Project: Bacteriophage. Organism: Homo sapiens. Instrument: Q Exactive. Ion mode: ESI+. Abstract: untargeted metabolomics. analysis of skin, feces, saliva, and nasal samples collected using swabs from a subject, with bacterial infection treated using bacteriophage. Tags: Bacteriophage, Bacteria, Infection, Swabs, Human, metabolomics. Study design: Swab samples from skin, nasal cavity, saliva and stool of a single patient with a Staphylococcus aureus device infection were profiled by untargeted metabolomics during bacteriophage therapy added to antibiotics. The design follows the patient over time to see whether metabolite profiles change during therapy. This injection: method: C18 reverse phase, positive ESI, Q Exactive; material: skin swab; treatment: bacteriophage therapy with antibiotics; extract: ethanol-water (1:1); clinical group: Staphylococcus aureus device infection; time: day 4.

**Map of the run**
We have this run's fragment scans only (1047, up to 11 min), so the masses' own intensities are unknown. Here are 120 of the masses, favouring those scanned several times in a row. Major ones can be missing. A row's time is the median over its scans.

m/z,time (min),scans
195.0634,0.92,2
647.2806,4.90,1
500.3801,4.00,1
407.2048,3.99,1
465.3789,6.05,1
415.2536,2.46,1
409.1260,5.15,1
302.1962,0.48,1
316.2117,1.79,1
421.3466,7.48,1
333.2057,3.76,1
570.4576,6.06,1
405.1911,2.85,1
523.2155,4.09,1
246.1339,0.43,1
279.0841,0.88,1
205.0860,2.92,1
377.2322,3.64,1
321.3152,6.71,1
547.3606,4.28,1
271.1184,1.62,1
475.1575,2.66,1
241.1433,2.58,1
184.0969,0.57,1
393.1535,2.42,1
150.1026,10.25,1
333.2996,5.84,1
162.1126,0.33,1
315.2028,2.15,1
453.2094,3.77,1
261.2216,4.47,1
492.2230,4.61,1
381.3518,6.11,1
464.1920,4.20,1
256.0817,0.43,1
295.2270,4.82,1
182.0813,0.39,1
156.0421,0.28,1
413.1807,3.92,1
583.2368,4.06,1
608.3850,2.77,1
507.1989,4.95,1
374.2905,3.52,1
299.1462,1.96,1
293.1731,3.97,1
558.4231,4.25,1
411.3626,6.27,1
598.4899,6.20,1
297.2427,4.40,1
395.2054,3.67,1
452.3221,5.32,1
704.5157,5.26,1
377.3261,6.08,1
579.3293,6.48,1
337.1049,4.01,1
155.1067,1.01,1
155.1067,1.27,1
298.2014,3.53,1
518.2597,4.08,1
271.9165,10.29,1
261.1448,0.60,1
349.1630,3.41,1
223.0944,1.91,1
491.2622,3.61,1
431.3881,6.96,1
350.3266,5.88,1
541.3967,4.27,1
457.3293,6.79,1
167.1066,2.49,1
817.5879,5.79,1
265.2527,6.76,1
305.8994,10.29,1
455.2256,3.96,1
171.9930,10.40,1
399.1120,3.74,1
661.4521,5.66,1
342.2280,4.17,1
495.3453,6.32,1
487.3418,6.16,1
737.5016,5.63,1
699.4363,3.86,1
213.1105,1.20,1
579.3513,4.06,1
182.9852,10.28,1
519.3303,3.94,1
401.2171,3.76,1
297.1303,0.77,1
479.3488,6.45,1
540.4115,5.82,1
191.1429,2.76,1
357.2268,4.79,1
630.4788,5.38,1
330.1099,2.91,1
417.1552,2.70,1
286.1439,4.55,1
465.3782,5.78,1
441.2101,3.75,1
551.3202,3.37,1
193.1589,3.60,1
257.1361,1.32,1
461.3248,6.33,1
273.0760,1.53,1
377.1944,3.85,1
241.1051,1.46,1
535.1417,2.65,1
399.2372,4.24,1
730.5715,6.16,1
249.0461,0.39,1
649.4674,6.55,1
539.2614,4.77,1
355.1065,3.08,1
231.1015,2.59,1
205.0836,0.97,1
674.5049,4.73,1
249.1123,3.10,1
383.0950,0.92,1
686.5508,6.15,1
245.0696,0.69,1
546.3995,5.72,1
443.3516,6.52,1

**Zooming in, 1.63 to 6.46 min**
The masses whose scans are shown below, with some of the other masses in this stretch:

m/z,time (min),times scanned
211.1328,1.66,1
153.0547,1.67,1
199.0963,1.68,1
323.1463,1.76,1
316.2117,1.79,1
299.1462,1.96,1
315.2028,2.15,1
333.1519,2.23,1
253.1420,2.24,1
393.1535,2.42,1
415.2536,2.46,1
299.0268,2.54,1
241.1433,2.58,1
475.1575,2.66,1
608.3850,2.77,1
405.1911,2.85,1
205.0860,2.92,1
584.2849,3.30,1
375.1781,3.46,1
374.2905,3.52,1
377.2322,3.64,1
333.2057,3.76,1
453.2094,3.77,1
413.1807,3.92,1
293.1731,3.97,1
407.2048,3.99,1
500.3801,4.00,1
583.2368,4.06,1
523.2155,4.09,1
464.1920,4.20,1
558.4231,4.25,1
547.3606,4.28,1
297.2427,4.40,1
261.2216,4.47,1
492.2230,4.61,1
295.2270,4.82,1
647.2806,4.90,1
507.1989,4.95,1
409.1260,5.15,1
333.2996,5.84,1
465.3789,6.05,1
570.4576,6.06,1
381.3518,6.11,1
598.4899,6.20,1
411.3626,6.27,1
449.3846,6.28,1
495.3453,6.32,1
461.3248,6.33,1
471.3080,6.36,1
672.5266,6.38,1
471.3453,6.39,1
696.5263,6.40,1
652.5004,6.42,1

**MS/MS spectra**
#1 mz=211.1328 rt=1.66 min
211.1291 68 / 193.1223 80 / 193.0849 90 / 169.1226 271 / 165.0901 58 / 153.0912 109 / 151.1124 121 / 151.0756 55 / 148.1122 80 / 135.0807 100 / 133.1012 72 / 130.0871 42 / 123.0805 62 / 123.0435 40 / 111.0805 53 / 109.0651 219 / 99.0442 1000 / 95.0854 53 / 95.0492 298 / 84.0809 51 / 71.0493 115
Ion formula C12H19O3+; adduct and structure open.
Fragment ions:
- m/z 71.0493 C4H7O+ (loss of C8H12O2)
- m/z 95.0492 C6H7O+ (loss of C6H12O2)
- m/z 95.0854 C7H11+ (loss of C5H8O3)
- m/z 99.0442 C5H7O2+ (loss of C7H12O)
- m/z 109.0651 C7H9O+ (loss of C5H10O2)
- m/z 111.0805 C7H11O+ (loss of C5H8O2)
- m/z 123.0435 C7H7O2+ (loss of C5H12O)
- m/z 123.0805 C8H11O+ (loss of C4H8O2)
- m/z 133.1012 C10H13+ (loss of C2H6O3)
- m/z 135.0807 C9H11O+ (loss of C3H8O2)
- m/z 151.0756 C9H11O2+ (loss of C3H8O)
- m/z 151.1124 C10H15O+ (loss of C2H4O2)
- m/z 153.0912 C9H13O2+ (loss of C3H6O)
- m/z 165.0901 C10H13O2+ (loss of C2H6O)
- m/z 169.1226 C10H17O2+ (loss of C2H2O)
- m/z 193.1223 C12H17O2+ (loss of H2O)

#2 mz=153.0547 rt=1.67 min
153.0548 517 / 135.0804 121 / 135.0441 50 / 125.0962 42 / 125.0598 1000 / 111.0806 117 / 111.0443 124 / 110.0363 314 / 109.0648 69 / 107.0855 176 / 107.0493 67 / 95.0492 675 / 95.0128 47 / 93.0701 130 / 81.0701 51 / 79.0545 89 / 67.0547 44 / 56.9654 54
Ion formula C8H9O3+; adduct and structure open.
Fragment ions:
- m/z 67.0547 C5H7+ (loss of C3H2O3)
- m/z 79.0545 C6H7+ (loss of C2H2O3)
- m/z 81.0701 C6H9+ (loss of C2O3)
- m/z 95.0128 C5H3O2+ (loss of C3H6O)
- m/z 95.0492 C6H7O+ (loss of C2H2O2)
- m/z 107.0493 C7H7O+ (loss of CH2O2)
- m/z 109.0648 C7H9O+ (loss of CO2)
- m/z 110.0363 C6H6O2+•
- m/z 111.0443 C6H7O2+ (loss of C2H2O)
- m/z 125.0598 C7H9O2+ (loss of CO)
- m/z 135.0441 C8H7O2+ (loss of H2O)
- m/z 153.0548 C8H9O3+ (precursor)

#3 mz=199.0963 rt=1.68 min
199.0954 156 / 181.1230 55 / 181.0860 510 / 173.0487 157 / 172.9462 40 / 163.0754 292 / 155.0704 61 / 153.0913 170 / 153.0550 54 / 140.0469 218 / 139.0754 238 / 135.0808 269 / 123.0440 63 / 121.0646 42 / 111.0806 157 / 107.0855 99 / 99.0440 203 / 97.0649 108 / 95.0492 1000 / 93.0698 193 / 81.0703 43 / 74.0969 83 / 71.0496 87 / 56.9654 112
C10H15O4+; most likely C10H14O4 as [M+H]+. No structure assigned.
Fragment ions:
- m/z 71.0496 C4H7O+ (loss of C6H8O3)
- m/z 81.0703 C6H9+ (loss of C4H6O4)
- m/z 93.0698 C7H9+ (loss of C3H6O4)
- m/z 95.0492 C6H7O+ (loss of C4H8O3)
- m/z 97.0649 C6H9O+ (loss of C4H6O3)
- m/z 99.0440 C5H7O2+ (loss of C5H8O2)
- m/z 107.0855 C8H11+ (loss of C2H4O4)
- m/z 111.0806 C7H11O+ (loss of C3H4O3)
- m/z 121.0646 C8H9O+ (loss of C2H6O3)
- m/z 123.0440 C7H7O2+ (loss of C3H8O2)
- m/z 135.0808 C9H11O+ (loss of CH2O2 + H2O)
- m/z 139.0754 C8H11O2+ (loss of C2H4O2)
- m/z 140.0469 C7H8O3+•
- m/z 153.0550 C8H9O3+ (loss of C2H6O)
- m/z 153.0913 C9H13O2+ (loss of CH2O2)
- m/z 155.0704 C8H11O3+ (loss of C2H4O)
- m/z 163.0754 C10H11O2+ (loss of 2 H2O)
- m/z 181.0860 C10H13O3+ (loss of H2O)
- m/z 199.0954 C10H15O4+ (precursor)

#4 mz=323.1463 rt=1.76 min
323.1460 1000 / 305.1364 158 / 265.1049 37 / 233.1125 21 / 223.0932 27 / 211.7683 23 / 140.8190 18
Ion formula C15H24NaO6+; adduct and structure open.
Fragment ions:
- m/z 265.1049 C12H18NaO5+ (loss of C3H6O)
- m/z 305.1364 C15H22NaO5+ (loss of H2O)
- m/z 323.1460 C15H24NaO6+ (precursor)

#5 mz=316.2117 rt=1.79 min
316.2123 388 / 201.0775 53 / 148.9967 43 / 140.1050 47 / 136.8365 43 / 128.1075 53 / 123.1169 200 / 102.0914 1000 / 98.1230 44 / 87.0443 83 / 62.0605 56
C16H30NO5+; most likely C16H29NO5 as [M+H]+. No structure assigned. Class: Fatty Acyls.
Fragment ions:
- m/z 62.0605 C2H8NO+
- m/z 87.0443 C4H7O2+
- m/z 102.0914 C5H12NO+
- m/z 123.1169 C9H15+ (loss of C7H15NO5)
- m/z 128.1075 C7H14NO+ (loss of C9H16O4)
- m/z 316.2123 C16H30NO5+ (precursor)
Possible structures for C16H29NO5 [M+H]+ (probability):
- COC(=O)CCC(=O)OCCN1C(C)(C)CC(O)CC1(C)C: 10%
- CC1(C)CC(OC(=O)CCCC(=O)O)CC(C)(C)N1CCO (in silico): 4%
- COC(=O)CCC(=O)OC1CC(C)(C)N(CCO)C(C)(C)C1 (in silico): 4%
- not listed: 82%

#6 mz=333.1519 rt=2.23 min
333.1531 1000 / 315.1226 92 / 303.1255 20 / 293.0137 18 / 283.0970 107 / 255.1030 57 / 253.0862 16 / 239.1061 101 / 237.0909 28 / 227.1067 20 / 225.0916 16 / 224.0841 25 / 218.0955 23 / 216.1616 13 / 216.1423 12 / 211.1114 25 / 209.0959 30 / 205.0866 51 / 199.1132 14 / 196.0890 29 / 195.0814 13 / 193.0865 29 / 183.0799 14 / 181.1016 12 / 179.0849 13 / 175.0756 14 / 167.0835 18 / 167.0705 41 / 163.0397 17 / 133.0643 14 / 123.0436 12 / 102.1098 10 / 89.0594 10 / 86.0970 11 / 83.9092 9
Reads as calcium adduct ion (CaC13H29N2O3S+).

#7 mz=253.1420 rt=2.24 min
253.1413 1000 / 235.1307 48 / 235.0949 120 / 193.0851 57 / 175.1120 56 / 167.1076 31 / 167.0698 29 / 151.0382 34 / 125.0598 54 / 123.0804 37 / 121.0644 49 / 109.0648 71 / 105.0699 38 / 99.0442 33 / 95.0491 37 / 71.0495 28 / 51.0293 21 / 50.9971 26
Losses from the precursor: H2O to 235.1307. By mass alone: 125.0598 C7H9O2+, 123.0804 C8H11O+, 109.0648 C7H9O+, 105.0699 C8H9+, 99.0442 C5H7O2+, 95.0491 C6H7O+, 71.0495 C4H7O+. No formula scored well. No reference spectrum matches.

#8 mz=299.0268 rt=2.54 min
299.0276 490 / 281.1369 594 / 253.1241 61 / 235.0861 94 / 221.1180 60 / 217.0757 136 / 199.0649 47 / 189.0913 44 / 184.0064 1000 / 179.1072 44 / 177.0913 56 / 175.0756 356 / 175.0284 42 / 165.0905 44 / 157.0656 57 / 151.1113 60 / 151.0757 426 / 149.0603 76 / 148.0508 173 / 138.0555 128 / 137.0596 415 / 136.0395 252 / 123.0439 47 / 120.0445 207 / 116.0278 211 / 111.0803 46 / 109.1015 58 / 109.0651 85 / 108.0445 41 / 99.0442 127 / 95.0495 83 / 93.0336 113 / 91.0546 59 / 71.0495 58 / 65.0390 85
C10H11N4O3S2+; most likely C10H10N4O3S2 as [M+H]+. No structure assigned.
Fragment ions:
- m/z 65.0390 C5H5+
- m/z 71.0495 C4H7O+
- m/z 91.0546 C7H7+
- m/z 93.0336 C6H5O+
- m/z 95.0495 C6H7O+
- m/z 99.0442 C5H7O2+ (loss of C5H4N4OS2)
- m/z 108.0445 C6H6NO+ (loss of C4H5N3O2S2)
- m/z 109.0651 C7H9O+ (loss of C3H2N4O2S2)
- m/z 111.0803 C7H11O+ (loss of C3N4O2S2)
- m/z 116.0278 C3H6N3S+ (loss of C7H5NO3S)
- m/z 120.0445 C7H6NO+ (loss of C3H5N3O2S2)
- m/z 123.0439 C7H7O2+ (loss of C3H4N4OS2)
- m/z 136.0395 C7H6NO2+ (loss of C3H5N3OS2)
- m/z 137.0596 C8H9O2+ (loss of C2H2N4OS2)
- m/z 138.0555 C7H8NO2+ (loss of C3H3N3OS2)
- m/z 148.0508 C7H6N3O+ (loss of C3H5NO2S2)
- m/z 175.0284 C4H7N4O2S+ (loss of C6H4OS)
- m/z 184.0064 C7H6NO3S+ (loss of C3H5N3S)
- m/z 199.0649 C7H11N4OS+ (loss of C3O2S)
- m/z 299.0276 C10H11N4O3S2+ (precursor)
Possible structures for C10H10N4O3S2 [M+H]+ (probability):
- Cc1nnc(NS(=O)(=O)c2ccc(NC=O)cc2)s1 (in silico): 11%
- 4-[(5-methyl-1,3,4-thiadiazol-2-yl)sulfamoyl]benzamide, Cc1nnc(NS(=O)(=O)c2ccc(C(N)=O)cc2)s1: 7%
- not listed: 82%

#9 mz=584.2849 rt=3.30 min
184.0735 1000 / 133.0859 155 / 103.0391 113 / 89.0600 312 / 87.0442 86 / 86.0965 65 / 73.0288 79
By mass alone: 133.0859 C6H13O3+, 103.0391 C4H7O3+, 89.0600 C4H9O2+, 87.0442 C4H7O2+, 86.0965 C5H12N+, 73.0288 C3H5O2+. Commonly read as 133.0859 (polyethylene glycol unit), 89.0600 (polyethylene glycol unit), though other structures fit. Ranked ion formulas (unconfirmed): C32H42NO9+ 0.48. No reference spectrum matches.

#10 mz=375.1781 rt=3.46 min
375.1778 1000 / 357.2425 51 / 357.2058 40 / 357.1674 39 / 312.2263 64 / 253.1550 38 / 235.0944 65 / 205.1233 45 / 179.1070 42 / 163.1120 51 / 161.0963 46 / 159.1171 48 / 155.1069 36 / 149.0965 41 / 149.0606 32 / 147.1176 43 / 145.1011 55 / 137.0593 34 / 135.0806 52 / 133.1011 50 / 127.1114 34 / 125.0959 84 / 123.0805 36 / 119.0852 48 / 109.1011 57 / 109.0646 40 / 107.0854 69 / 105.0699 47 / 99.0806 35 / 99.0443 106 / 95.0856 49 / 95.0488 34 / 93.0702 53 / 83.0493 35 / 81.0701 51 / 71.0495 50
Losses from the precursor: H2O to 357.1674. By mass alone: 163.1120 C11H15O+, 159.1171 C12H15+, 155.1069 C9H15O2+, 149.0965 C10H13O+, 145.1011 C11H13+, 135.0806 C9H11O+, 133.1011 C10H13+, 125.0959 C8H13O+, 123.0805 C8H11O+, 119.0852 C9H11+, 109.1011 C8H13+, 109.0646 C7H9O+, 107.0854 C8H11+, 105.0699 C8H9+, 99.0806 C6H11O+, 99.0443 C5H7O2+, 95.0856 C7H11+, 93.0702 C7H9+, 83.0493 C5H7O+, 81.0701 C6H9+, 71.0495 C4H7O+. Ranked ion formulas (unconfirmed): C19H28NaO6+ 0.15. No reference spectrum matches.

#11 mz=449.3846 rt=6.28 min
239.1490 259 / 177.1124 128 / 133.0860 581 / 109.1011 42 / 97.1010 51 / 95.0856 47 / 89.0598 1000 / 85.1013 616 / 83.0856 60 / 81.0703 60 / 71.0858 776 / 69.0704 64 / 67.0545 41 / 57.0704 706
Tentatively CCCCCCCCCCCCCCCOCCOCCOCCOCCOCCO or a related isomer (C25H52O6, [M+H]+). Class: Organooxygen compounds.
Fragment ions:
- m/z 57.0704 C4H9+
- m/z 67.0545 C5H7+
- m/z 69.0704 C5H9+
- m/z 71.0858 C5H11+
- m/z 81.0703 C6H9+
- m/z 83.0856 C6H11+
- m/z 85.1013 C6H13+
- m/z 95.0856 C7H11+
- m/z 97.1010 C7H13+
- m/z 109.1011 C8H13+
- m/z 239.1490 C10H23O6+

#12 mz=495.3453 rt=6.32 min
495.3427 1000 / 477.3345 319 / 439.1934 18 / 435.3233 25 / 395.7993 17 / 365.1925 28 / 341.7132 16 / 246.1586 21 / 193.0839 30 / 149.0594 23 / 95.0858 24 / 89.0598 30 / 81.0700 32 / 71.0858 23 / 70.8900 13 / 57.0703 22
C30H48NaO4+; most likely C30H48O4 as [M+Na]+. No structure assigned.
Fragment ions:
- m/z 57.0703 C4H9+
- m/z 71.0858 C5H11+
- m/z 81.0700 C6H9+
- m/z 95.0858 C7H11+
- m/z 149.0594 C9H9O2+
- m/z 193.0839 C9H14NaO3+
- m/z 435.3233 C28H44NaO2+ (loss of C2H4O2)
- m/z 477.3345 C30H46NaO3+ (loss of H2O)
- m/z 495.3427 C30H48NaO4+ (precursor)
Possible structures for C30H48O4 [M+Na]+ (probability):
- 27-Hydroxyisomangiferolic acid, CC(CCC=C(CO)C(=O)O)C1CCC2(C)C3CCC4C(C)(C)C(O)CCC45CC35CCC12C: 12%
- CC(=CCCC(C)=CCCC1C(C)(O)CCC2C(C)(C)C(=O)CCC12C)CCC=C(C)C(=O)O: 7%
- 3,22-Dihydroxycycloart-24-en-26-oic acid, CC(=CCC(O)C(C)C1CCC2(C)C3CCC4C(C)(C)C(O)CCC45CC35CCC12C)C(=O)O: 4%
- not listed: 77%

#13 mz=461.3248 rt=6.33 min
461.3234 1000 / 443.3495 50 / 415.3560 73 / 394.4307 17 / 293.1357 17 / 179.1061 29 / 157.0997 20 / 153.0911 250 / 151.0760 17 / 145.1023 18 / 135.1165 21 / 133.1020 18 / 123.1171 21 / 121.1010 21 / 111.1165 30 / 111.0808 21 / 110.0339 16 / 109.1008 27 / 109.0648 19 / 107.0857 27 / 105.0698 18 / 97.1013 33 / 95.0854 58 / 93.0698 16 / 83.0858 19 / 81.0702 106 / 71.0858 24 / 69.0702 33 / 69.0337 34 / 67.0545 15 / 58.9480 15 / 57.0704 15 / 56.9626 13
By mass alone: 151.0760 C9H11O2+, 135.1165 C10H15+, 123.1171 C9H15+, 121.1010 C9H13+, 111.1165 C8H15+, 111.0808 C7H11O+, 109.1008 C8H13+, 109.0648 C7H9O+, 107.0857 C8H11+, 105.0698 C8H9+, 97.1013 C7H13+, 95.0854 C7H11+, 93.0698 C7H9+, 83.0858 C6H11+, 81.0702 C6H9+, 71.0858 C5H11+, 69.0702 C5H9+, 69.0337 C4H5O+, 67.0545 C5H7+, 57.0704 C4H9+. Ranked ion formulas (unconfirmed): C28H45O5+ 0.30. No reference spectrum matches.

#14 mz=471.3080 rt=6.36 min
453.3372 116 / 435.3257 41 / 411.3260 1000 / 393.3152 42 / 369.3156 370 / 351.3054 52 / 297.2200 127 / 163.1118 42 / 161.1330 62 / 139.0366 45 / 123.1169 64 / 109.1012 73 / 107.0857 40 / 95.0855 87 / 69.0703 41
Best ion formula, uncertain: C27H44NaO5+. This spectrum alone may not be enough to confirm it.

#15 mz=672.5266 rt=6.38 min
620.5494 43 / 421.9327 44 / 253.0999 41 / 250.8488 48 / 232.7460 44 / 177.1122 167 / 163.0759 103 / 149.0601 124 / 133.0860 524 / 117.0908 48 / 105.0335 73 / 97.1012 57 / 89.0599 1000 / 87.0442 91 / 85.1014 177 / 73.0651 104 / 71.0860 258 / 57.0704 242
Tentatively CCCCCCCCCCCCCCOCCOCCOCCOCCOCCOCCOCCOCCOCCOCCO or a related isomer (C34H70O11, [M+NH4]+).
Fragment ions:
- m/z 57.0704 C4H9+
- m/z 71.0860 C5H11+
- m/z 73.0651 C4H9O+
- m/z 85.1014 C6H13+
- m/z 87.0442 C4H7O2+
- m/z 89.0599 C4H9O2+
- m/z 97.1012 C7H13+
- m/z 105.0335 C7H5O+
- m/z 117.0908 C6H13O2+
- m/z 133.0860 C6H13O3+
- m/z 149.0601 C9H9O2+
- m/z 163.0759 C10H11O2+
- m/z 177.1122 C8H17O4+

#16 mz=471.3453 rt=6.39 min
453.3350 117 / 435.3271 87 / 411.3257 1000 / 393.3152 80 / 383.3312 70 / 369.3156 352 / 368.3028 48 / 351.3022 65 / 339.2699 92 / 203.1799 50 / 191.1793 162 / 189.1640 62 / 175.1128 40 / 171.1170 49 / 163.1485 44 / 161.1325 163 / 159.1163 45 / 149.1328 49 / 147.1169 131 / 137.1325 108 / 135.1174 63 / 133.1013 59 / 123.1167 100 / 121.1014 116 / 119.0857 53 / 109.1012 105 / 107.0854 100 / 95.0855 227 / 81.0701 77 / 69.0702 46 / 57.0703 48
Best ion formula, uncertain: C28H48NaO4+. This scan alone may not settle the call.
Fragment ions:
- m/z 57.0703 C4H9+
- m/z 69.0702 C5H9+
- m/z 81.0701 C6H9+
- m/z 95.0855 C7H11+
- m/z 107.0854 C8H11+
- m/z 109.1012 C8H13+
- m/z 119.0857 C9H11+
- m/z 121.1014 C9H13+
- m/z 123.1167 C9H15+
- m/z 133.1013 C10H13+
- m/z 135.1174 C10H15+
- m/z 137.1325 C10H17+
- m/z 147.1169 C11H15+
- m/z 149.1328 C11H17+
- m/z 159.1163 C12H15+
- m/z 161.1325 C12H17+
- m/z 163.1485 C12H19+
- m/z 171.1170 C13H15+
- m/z 175.1128 C12H15O+
- m/z 189.1640 C14H21+
- m/z 191.1793 C14H23+
- m/z 203.1799 C15H23+
- m/z 369.3156 C26H41O+
- m/z 383.3312 C27H43O+
- m/z 393.3152 C28H41O+
- m/z 411.3257 C28H43O2+
- m/z 453.3350 C28H46NaO3+ (loss of H2O)
Possible structures for C28H48O4 [M+Na]+ (probability):
- Typhasterol, CC(C)C(C)C(O)C(O)C(C)C1CCC2C3CC(=O)C4CC(O)CCC4(C)C3CCC12C: 15%
- not listed: 85%

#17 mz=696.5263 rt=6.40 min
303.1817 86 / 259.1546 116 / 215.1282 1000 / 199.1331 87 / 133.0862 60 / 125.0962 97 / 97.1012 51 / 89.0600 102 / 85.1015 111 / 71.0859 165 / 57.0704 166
C36H74NO11+; most likely C36H70O11 as [M+NH4]+. No structure assigned.
Fragment ions:
- m/z 57.0704 C4H9+
- m/z 71.0859 C5H11+
- m/z 85.1015 C6H13+
- m/z 89.0600 C4H9O2+
- m/z 97.1012 C7H13+
- m/z 125.0962 C8H13O+
- m/z 133.0862 C6H13O3+
- m/z 199.1331 C11H19O3+
- m/z 215.1282 C11H19O4+
- m/z 259.1546 C13H23O5+
Possible structures for C36H70O11 [M+NH4]+ (probability):
- CCCCCCCCCCCCCOCCOCCOCCOCCOCCOCCOCCOC(=O)CCCCCCCC(=O)O (in silico): 12%
- not listed: 88%

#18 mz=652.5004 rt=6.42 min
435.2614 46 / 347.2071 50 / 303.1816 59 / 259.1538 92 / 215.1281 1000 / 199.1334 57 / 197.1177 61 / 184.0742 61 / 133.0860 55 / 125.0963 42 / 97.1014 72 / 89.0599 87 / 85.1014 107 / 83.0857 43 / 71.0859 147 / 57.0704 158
Best ion formula, uncertain: C34H70NO10+.
Fragment ions:
- m/z 57.0704 C4H9+
- m/z 71.0859 C5H11+
- m/z 83.0857 C6H11+
- m/z 85.1014 C6H13+
- m/z 97.1014 C7H13+
- m/z 125.0963 C8H13O+
- m/z 197.1177 C11H17O3+
- m/z 199.1334 C11H19O3+
- m/z 215.1281 C11H19O4+
- m/z 259.1538 C13H23O5+
- m/z 303.1816 C15H27O6+
- m/z 347.2071 C17H31O7+

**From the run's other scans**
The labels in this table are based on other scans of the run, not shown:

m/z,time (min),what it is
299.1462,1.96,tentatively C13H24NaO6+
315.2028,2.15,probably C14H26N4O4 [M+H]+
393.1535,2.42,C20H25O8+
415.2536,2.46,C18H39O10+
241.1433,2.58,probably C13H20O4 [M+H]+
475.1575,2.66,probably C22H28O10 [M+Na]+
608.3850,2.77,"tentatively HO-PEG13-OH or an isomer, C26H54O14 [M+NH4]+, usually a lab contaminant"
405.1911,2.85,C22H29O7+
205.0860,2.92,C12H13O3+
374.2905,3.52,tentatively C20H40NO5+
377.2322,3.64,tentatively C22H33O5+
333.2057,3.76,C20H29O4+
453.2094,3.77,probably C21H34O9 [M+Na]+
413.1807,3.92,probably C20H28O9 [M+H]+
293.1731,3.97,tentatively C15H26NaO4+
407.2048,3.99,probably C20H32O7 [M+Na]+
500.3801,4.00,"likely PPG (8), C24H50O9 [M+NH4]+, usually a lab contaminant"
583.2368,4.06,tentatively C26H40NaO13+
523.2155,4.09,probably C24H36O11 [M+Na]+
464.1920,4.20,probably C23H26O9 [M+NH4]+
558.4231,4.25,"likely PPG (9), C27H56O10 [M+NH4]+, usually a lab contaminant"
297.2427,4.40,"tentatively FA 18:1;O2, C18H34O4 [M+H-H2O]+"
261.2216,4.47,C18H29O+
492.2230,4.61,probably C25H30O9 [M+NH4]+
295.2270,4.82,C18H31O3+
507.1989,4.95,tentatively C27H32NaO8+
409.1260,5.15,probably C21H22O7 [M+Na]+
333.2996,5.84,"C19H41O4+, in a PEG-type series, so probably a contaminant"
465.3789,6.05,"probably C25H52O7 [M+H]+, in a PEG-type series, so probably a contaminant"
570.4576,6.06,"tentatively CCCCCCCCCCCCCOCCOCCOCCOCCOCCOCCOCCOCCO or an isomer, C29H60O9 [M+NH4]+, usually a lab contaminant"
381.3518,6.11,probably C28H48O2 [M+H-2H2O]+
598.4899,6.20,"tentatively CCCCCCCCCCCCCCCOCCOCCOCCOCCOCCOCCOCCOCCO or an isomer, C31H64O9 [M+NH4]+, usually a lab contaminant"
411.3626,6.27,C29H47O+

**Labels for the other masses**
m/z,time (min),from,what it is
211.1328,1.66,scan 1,C12H19O3+
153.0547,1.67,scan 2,C8H9O3+
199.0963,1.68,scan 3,probably C10H14O4 [M+H]+
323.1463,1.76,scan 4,C15H24NaO6+
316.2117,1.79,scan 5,probably C16H29NO5 [M+H]+
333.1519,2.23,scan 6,probably a calcium adduct ion
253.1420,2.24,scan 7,unknown
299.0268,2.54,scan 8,probably C10H10N4O3S2 [M+H]+
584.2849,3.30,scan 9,unknown
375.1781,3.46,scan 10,unknown
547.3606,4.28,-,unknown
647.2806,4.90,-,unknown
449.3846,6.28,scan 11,"tentatively CCCCCCCCCCCCCCCOCCOCCOCCOCCOCCO or an isomer, C25H52O6 [M+H]+, usually a lab contaminant"
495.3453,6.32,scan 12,probably C30H48O4 [M+Na]+
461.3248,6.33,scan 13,unknown
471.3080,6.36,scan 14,tentatively C27H44NaO5+
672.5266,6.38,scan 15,"tentatively CCCCCCCCCCCCCCOCCOCCOCCOCCOCCOCCOCCOCCOCCOCCO or an isomer, C34H70O11 [M+NH4]+, usually a lab contaminant"
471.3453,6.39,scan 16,tentatively C28H48NaO4+
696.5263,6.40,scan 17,probably C36H70O11 [M+NH4]+
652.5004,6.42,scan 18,tentatively C34H70NO10+